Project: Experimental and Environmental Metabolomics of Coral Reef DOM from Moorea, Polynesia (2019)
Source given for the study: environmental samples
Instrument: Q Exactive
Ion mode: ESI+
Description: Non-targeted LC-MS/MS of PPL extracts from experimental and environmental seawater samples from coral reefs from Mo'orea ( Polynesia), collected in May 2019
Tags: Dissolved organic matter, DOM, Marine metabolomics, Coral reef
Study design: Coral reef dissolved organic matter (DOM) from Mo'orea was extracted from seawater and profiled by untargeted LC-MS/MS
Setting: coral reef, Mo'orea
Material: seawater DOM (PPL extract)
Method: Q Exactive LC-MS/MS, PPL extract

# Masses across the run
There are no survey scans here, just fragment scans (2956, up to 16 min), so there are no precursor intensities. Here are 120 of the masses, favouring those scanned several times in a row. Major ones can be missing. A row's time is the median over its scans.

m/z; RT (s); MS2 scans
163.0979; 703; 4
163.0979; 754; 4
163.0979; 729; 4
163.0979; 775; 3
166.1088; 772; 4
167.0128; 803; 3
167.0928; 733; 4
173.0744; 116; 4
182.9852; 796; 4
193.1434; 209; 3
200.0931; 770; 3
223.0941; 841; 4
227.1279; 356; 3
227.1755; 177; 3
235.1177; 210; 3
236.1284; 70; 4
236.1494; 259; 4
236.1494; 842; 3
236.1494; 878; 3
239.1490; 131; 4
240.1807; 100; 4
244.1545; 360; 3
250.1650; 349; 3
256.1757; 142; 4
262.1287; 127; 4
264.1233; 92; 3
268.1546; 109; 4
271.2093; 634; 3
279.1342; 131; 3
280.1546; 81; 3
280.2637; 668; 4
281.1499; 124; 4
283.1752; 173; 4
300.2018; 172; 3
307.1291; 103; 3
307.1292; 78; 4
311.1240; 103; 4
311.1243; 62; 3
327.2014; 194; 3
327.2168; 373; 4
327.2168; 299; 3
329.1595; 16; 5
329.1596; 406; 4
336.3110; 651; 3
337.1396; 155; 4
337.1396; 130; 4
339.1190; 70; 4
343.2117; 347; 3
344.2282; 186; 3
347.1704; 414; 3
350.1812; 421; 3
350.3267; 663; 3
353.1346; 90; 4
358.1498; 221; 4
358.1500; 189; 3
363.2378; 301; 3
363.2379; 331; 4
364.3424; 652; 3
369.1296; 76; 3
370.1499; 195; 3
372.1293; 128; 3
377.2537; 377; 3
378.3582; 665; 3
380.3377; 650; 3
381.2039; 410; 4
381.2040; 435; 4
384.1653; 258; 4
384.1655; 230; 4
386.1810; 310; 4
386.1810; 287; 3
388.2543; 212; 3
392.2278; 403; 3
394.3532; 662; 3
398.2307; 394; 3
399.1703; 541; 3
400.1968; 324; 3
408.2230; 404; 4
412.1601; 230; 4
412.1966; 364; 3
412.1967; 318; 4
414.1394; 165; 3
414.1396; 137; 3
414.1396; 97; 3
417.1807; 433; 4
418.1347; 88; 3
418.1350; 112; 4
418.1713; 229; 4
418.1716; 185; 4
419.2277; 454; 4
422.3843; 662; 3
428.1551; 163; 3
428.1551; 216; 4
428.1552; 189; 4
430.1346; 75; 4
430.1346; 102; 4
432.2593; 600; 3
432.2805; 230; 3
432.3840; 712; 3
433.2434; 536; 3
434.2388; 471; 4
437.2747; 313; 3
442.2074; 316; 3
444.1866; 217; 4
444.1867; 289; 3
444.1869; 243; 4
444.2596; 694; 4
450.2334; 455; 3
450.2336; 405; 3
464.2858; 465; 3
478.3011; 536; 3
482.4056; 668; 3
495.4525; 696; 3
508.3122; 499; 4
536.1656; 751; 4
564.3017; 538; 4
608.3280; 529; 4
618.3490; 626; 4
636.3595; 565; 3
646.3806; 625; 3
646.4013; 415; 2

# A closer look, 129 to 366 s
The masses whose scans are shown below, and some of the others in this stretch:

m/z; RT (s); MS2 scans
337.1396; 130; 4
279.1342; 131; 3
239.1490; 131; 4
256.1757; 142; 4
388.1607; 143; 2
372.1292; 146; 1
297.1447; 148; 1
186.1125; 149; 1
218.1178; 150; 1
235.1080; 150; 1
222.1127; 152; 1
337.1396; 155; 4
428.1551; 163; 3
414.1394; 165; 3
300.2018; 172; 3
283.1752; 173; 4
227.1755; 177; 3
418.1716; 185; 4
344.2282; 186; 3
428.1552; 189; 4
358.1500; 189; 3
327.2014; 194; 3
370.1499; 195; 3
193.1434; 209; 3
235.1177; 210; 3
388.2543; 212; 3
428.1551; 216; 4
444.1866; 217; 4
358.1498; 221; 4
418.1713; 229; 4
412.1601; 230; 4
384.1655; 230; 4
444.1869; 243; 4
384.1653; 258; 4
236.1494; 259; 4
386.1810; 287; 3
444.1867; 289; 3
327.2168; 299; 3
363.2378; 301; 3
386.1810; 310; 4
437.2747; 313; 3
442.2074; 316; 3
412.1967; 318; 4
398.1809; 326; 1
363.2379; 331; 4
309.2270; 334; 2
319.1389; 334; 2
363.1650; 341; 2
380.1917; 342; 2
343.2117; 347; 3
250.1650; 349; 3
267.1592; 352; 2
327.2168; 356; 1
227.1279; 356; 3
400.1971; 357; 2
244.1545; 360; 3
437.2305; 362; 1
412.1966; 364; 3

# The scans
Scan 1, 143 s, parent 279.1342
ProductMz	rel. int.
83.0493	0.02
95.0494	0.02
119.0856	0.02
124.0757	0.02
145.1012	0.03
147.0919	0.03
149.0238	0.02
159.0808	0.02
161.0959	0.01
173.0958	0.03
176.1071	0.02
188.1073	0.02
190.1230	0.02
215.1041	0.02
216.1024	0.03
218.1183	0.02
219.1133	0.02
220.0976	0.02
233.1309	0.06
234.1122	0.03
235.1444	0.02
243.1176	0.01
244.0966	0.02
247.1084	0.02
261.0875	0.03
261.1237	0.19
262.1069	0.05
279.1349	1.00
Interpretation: The ion is C14H19N2O4+.

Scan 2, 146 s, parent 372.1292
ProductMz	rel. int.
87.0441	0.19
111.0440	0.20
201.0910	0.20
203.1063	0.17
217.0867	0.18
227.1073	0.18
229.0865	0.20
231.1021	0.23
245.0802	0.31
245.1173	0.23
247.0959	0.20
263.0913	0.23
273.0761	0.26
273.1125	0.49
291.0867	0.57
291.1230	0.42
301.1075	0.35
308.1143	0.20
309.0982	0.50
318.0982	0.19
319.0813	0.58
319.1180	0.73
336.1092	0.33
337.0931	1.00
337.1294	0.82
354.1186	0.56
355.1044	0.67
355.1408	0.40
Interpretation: The ion is C16H22NO9+.

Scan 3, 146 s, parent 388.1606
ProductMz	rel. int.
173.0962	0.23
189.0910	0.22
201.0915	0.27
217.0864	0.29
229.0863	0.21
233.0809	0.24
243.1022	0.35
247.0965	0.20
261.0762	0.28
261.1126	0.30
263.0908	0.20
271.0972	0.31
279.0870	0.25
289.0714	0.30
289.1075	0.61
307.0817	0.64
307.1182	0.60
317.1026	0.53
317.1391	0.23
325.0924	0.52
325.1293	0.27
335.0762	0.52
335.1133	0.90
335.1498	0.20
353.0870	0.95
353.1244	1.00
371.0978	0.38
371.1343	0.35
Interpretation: Likely formula C17H22O9 ([M+NH4]+, ion C17H26NO9+).

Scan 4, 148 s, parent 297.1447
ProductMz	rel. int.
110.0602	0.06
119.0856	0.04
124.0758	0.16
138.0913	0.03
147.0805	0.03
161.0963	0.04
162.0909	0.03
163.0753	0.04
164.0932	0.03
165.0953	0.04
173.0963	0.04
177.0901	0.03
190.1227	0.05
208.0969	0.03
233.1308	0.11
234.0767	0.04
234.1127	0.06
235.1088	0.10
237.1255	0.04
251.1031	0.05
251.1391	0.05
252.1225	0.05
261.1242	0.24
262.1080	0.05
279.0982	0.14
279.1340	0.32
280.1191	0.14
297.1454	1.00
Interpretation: The ion is C14H21N2O5+.

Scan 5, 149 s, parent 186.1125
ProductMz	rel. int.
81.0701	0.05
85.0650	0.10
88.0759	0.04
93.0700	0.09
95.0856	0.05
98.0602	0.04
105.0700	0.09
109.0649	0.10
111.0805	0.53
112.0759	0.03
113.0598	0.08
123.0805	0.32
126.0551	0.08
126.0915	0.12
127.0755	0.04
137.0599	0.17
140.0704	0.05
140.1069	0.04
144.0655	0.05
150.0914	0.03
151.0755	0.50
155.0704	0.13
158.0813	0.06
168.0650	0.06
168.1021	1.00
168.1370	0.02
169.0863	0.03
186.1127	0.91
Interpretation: The ion is C9H16NO3+.

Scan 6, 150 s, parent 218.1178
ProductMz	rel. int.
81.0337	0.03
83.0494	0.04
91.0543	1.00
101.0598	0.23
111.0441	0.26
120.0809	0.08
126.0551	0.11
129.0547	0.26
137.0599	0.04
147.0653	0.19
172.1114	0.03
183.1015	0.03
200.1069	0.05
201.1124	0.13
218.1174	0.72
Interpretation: The ion is C13H16NO2+.

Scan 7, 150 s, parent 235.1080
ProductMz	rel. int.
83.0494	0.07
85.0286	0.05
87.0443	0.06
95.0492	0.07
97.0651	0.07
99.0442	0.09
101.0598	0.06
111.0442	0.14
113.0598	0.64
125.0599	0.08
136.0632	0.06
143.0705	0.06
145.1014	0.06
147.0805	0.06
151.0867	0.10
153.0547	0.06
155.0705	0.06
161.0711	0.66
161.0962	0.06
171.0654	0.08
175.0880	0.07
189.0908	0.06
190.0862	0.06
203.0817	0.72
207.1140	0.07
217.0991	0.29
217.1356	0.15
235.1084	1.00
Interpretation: The ion is C12H15N2O3+.

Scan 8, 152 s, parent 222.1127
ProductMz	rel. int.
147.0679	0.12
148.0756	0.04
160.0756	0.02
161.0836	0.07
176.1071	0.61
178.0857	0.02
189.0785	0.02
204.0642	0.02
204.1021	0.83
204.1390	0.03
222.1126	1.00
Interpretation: The ion is C12H16NO3+.

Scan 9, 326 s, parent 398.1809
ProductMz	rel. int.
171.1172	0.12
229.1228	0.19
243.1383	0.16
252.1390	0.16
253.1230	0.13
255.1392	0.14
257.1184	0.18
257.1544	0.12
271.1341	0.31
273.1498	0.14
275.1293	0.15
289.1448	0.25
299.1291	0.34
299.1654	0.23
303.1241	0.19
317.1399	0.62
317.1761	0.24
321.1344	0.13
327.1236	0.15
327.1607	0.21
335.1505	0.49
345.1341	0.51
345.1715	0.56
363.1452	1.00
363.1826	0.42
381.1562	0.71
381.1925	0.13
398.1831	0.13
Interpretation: Likely formula C19H24O8 ([M+NH4]+, ion C19H28NO8+).

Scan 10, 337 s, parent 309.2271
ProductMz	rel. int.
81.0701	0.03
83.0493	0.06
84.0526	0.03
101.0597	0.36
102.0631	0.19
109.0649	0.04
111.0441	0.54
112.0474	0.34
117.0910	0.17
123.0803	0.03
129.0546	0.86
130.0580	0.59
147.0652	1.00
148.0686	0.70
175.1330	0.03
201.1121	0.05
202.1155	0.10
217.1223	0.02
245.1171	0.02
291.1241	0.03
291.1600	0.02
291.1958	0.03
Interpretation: Tentative composition C15H33O6+.

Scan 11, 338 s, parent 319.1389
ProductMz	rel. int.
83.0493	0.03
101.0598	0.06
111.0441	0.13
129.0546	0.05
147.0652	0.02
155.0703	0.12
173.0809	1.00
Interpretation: Precursor loses C6H10O4 to 173.0809. Tentatively 6-[2-(5-carboxypentanoyloxy)ethoxy]-6-oxohexanoic acid, O=C(O)CCCCC(=O)OCCOC(=O)CCCCC(=O)O or a related isomer (C14H22O8, [M+H]+).
Ranked candidates for C14H22O8 [M+H]+: 0.37 6-[2-(5-carboxypentanoyloxy)ethoxy]-6-oxohexanoic acid, O=C(O)CCCCC(=O)OCCOC(=O)CCCCC(=O)O; 0.63 not listed

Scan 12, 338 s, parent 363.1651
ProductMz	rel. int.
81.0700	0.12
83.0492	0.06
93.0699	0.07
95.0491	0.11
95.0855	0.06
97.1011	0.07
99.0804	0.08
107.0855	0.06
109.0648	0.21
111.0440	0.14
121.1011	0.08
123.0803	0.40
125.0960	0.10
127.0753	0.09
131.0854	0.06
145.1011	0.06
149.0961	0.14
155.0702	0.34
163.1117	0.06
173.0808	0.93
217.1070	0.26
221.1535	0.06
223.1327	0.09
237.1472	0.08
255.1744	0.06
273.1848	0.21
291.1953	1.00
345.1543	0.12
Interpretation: Precursor loses H2O to 345.1543, C6H10O4 to 217.1070. The ion is C16H27O9+. Likely class: Carboxylic acids and derivatives.

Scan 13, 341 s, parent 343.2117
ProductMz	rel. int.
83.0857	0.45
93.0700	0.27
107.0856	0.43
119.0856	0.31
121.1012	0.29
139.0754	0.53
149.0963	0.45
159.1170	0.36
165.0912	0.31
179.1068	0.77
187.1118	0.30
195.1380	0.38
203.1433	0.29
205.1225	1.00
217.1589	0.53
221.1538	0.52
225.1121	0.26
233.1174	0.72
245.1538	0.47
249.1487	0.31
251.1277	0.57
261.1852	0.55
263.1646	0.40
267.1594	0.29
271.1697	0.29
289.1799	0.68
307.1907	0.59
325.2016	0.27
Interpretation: Precursor loses H2O to 325.2016, 2 H2O to 307.1907, 3 H2O to 289.1799. Likely formula C18H30O6 ([M+H]+, ion C18H31O6+).

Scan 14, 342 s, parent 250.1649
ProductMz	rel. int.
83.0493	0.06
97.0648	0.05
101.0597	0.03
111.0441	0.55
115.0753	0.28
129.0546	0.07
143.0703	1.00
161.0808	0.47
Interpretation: Likely formula C11H20O5 ([M+NH4]+, ion C11H24NO5+).
Ranked candidates for C11H20O5 [M+NH4]+: 0.11 7-(4-hydroxybutoxy)-7-oxoheptanoic acid, O=C(O)CCCCCC(=O)OCCCCO; 0.08 6-O-(4-hydroxybutyl) 1-O-methyl hexanedioate, COC(=O)CCCCC(=O)OCCCCO; 0.81 not listed

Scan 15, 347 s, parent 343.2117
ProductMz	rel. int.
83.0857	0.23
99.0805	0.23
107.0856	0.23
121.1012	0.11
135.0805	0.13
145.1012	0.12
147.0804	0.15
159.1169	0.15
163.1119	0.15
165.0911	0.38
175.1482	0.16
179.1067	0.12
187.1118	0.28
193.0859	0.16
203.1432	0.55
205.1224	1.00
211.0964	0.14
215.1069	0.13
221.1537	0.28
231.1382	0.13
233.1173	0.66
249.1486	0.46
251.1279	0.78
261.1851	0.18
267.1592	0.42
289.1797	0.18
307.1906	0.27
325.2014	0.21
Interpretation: Precursor loses H2O to 325.2014, 2 H2O to 307.1906, 3 H2O to 289.1797. Tentative composition C18H31O6+.

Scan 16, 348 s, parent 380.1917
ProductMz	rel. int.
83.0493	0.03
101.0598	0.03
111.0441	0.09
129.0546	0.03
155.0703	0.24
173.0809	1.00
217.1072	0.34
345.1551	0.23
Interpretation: Precursor loses H2O + NH3 to 345.1551. Likely O=C(O)CCCCC(=O)OCCOCCOC(=O)CCCCC(=O)O (C16H26O9, [M+NH4]+). Likely class: Carboxylic acids and derivatives.
Ranked candidates for C16H26O9 [M+NH4]+: 0.79 O=C(O)CCCCC(=O)OCCOCCOC(=O)CCCCC(=O)O; 0.21 not listed

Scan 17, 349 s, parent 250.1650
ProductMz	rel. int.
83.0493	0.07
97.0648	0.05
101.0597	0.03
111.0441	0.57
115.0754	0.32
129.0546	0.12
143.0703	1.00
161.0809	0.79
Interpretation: Likely formula C11H20O5 ([M+NH4]+, ion C11H24NO5+).
Ranked candidates for C11H20O5 [M+NH4]+: 0.11 7-(4-hydroxybutoxy)-7-oxoheptanoic acid, O=C(O)CCCCCC(=O)OCCCCO; 0.08 6-O-(4-hydroxybutyl) 1-O-methyl hexanedioate, COC(=O)CCCCC(=O)OCCCCO; 0.81 not listed

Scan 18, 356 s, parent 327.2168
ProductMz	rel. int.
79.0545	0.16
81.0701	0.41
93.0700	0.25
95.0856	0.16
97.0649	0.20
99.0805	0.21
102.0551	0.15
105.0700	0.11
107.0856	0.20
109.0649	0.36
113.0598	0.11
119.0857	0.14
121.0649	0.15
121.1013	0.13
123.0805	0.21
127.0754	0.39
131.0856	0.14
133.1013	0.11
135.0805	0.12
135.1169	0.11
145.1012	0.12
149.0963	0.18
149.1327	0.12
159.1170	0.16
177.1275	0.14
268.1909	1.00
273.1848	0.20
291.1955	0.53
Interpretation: Precursor loses 2 H2O to 291.1955, 3 H2O to 273.1848. Tentative composition C18H31O5+.

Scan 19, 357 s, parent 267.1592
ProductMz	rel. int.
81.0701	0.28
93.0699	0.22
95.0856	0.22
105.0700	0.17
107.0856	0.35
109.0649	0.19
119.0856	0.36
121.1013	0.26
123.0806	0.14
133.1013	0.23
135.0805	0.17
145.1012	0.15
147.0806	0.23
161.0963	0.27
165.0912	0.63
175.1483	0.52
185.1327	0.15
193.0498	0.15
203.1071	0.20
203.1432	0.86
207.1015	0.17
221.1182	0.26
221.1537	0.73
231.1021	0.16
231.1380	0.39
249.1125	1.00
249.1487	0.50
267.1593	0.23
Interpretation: Precursor loses H2O to 249.1487, 2 H2O to 231.1380, CH2O2 to 221.1537, CH2O2 + H2O to 203.1432. The ion is C15H23O4+.

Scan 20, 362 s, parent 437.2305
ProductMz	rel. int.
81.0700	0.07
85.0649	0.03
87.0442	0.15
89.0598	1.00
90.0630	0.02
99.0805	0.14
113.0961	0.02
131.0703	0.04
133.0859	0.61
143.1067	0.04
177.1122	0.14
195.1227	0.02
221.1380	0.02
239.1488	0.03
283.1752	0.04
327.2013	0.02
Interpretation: Fragments with one fitting formula: 133.0859 C6H13O3+, 99.0805 C6H11O+, 89.0598 C4H9O2+, 87.0442 C4H7O2+, 81.0700 C6H9+. Possible markers: 133.0859 (polyethylene glycol unit), 89.0598 (polyethylene glycol unit). Candidate ion formulas, none certain: C20H38O8P+, score 0.69. If right, neutral C20H37O8P, [M+H]+.

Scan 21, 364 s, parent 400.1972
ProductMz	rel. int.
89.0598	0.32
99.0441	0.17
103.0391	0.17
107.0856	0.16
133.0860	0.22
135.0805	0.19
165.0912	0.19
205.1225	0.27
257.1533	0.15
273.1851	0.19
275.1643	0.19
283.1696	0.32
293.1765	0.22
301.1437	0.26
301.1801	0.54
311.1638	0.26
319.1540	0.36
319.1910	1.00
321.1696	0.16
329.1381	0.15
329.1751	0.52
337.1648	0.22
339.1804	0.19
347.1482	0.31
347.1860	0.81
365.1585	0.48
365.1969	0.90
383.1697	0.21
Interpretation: Precursor loses NH3 to 383.1697. Likely formula C19H26O8 ([M+NH4]+, ion C19H30NO8+).

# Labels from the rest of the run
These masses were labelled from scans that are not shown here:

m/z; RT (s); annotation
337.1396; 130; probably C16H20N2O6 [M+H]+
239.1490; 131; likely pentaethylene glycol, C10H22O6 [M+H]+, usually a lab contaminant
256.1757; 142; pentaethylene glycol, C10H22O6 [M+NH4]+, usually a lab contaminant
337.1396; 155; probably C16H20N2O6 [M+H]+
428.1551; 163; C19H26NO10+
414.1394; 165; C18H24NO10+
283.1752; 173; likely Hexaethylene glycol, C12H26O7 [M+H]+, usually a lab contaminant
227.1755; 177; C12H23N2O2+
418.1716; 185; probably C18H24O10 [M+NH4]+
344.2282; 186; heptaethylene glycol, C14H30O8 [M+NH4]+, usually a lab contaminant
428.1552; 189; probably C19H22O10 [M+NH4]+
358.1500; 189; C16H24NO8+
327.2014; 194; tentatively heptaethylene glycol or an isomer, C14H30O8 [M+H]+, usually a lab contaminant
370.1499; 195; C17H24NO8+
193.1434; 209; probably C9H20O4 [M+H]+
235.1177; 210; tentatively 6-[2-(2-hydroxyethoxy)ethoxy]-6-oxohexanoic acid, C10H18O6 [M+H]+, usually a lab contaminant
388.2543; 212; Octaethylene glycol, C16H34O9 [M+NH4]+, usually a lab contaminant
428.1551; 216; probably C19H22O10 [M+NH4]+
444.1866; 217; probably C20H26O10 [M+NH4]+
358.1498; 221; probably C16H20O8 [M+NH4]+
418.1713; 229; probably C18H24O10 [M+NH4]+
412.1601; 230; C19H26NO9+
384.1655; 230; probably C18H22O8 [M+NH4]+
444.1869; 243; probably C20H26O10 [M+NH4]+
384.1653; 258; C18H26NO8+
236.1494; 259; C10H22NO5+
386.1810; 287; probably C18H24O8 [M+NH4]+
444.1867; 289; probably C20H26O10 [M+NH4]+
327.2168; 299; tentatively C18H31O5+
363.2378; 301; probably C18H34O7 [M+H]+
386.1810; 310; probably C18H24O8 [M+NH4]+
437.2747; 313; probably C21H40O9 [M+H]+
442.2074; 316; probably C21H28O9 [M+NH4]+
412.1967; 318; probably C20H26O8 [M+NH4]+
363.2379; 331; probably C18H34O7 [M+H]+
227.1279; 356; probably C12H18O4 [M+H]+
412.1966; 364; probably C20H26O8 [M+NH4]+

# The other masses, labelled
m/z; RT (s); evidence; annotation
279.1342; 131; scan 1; C14H19N2O4+
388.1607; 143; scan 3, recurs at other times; probably C17H22O9 [M+NH4]+ (perhaps background, or a peak's tail)
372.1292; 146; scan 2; C16H22NO9+
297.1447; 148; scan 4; C14H21N2O5+
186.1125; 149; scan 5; C9H16NO3+
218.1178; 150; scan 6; C13H16NO2+
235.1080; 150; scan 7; C12H15N2O3+
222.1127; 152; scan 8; C12H16NO3+
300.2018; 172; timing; probably [M+NH4]+ of the molecule that gives 283.1752 (likely Hexaethylene glycol), usually a lab contaminant
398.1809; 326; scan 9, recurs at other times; probably C19H24O8 [M+NH4]+ (perhaps background, or a peak's tail)
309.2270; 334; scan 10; tentatively C15H33O6+
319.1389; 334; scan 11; tentatively 6-[2-(5-carboxypentanoyloxy)ethoxy]-6-oxohexanoic acid or an isomer, C14H22O8 [M+H]+, usually a lab contaminant
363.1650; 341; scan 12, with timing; probably [M+H]+ of the molecule that gives 380.1917 (likely O=C(O)CCCCC(=O)OCCOCCOC(=O)CCCCC(=O)O), usually a lab contaminant
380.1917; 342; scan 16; likely O=C(O)CCCCC(=O)OCCOCCOC(=O)CCCCC(=O)O, C16H26O9 [M+NH4]+, usually a lab contaminant
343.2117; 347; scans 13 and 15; probably C18H30O6 [M+H]+
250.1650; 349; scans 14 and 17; probably C11H20O5 [M+NH4]+
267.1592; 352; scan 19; C15H23O4+
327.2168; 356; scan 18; tentatively C18H31O5+
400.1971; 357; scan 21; probably C19H26O8 [M+NH4]+
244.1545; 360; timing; probably [M+NH4]+ of the molecule that gives 227.1279 (C12H18O4)
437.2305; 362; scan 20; unknown

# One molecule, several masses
- At 173 s, 2 masses probably come from one molecule, likely Hexaethylene glycol (C12H26O7), usually a lab contaminant: 283.1752 [M+H]+ and 300.2018 [M+NH4]+.
- At 342 s, 2 masses probably come from one molecule, likely O=C(O)CCCCC(=O)OCCOCCOC(=O)CCCCC(=O)O (C16H26O9), usually a lab contaminant: 380.1917 [M+NH4]+ and 363.1650 [M+H]+.
- At 356 s, 2 masses probably come from one molecule, C12H18O4: 227.1279 [M+H]+ and 244.1545 [M+NH4]+.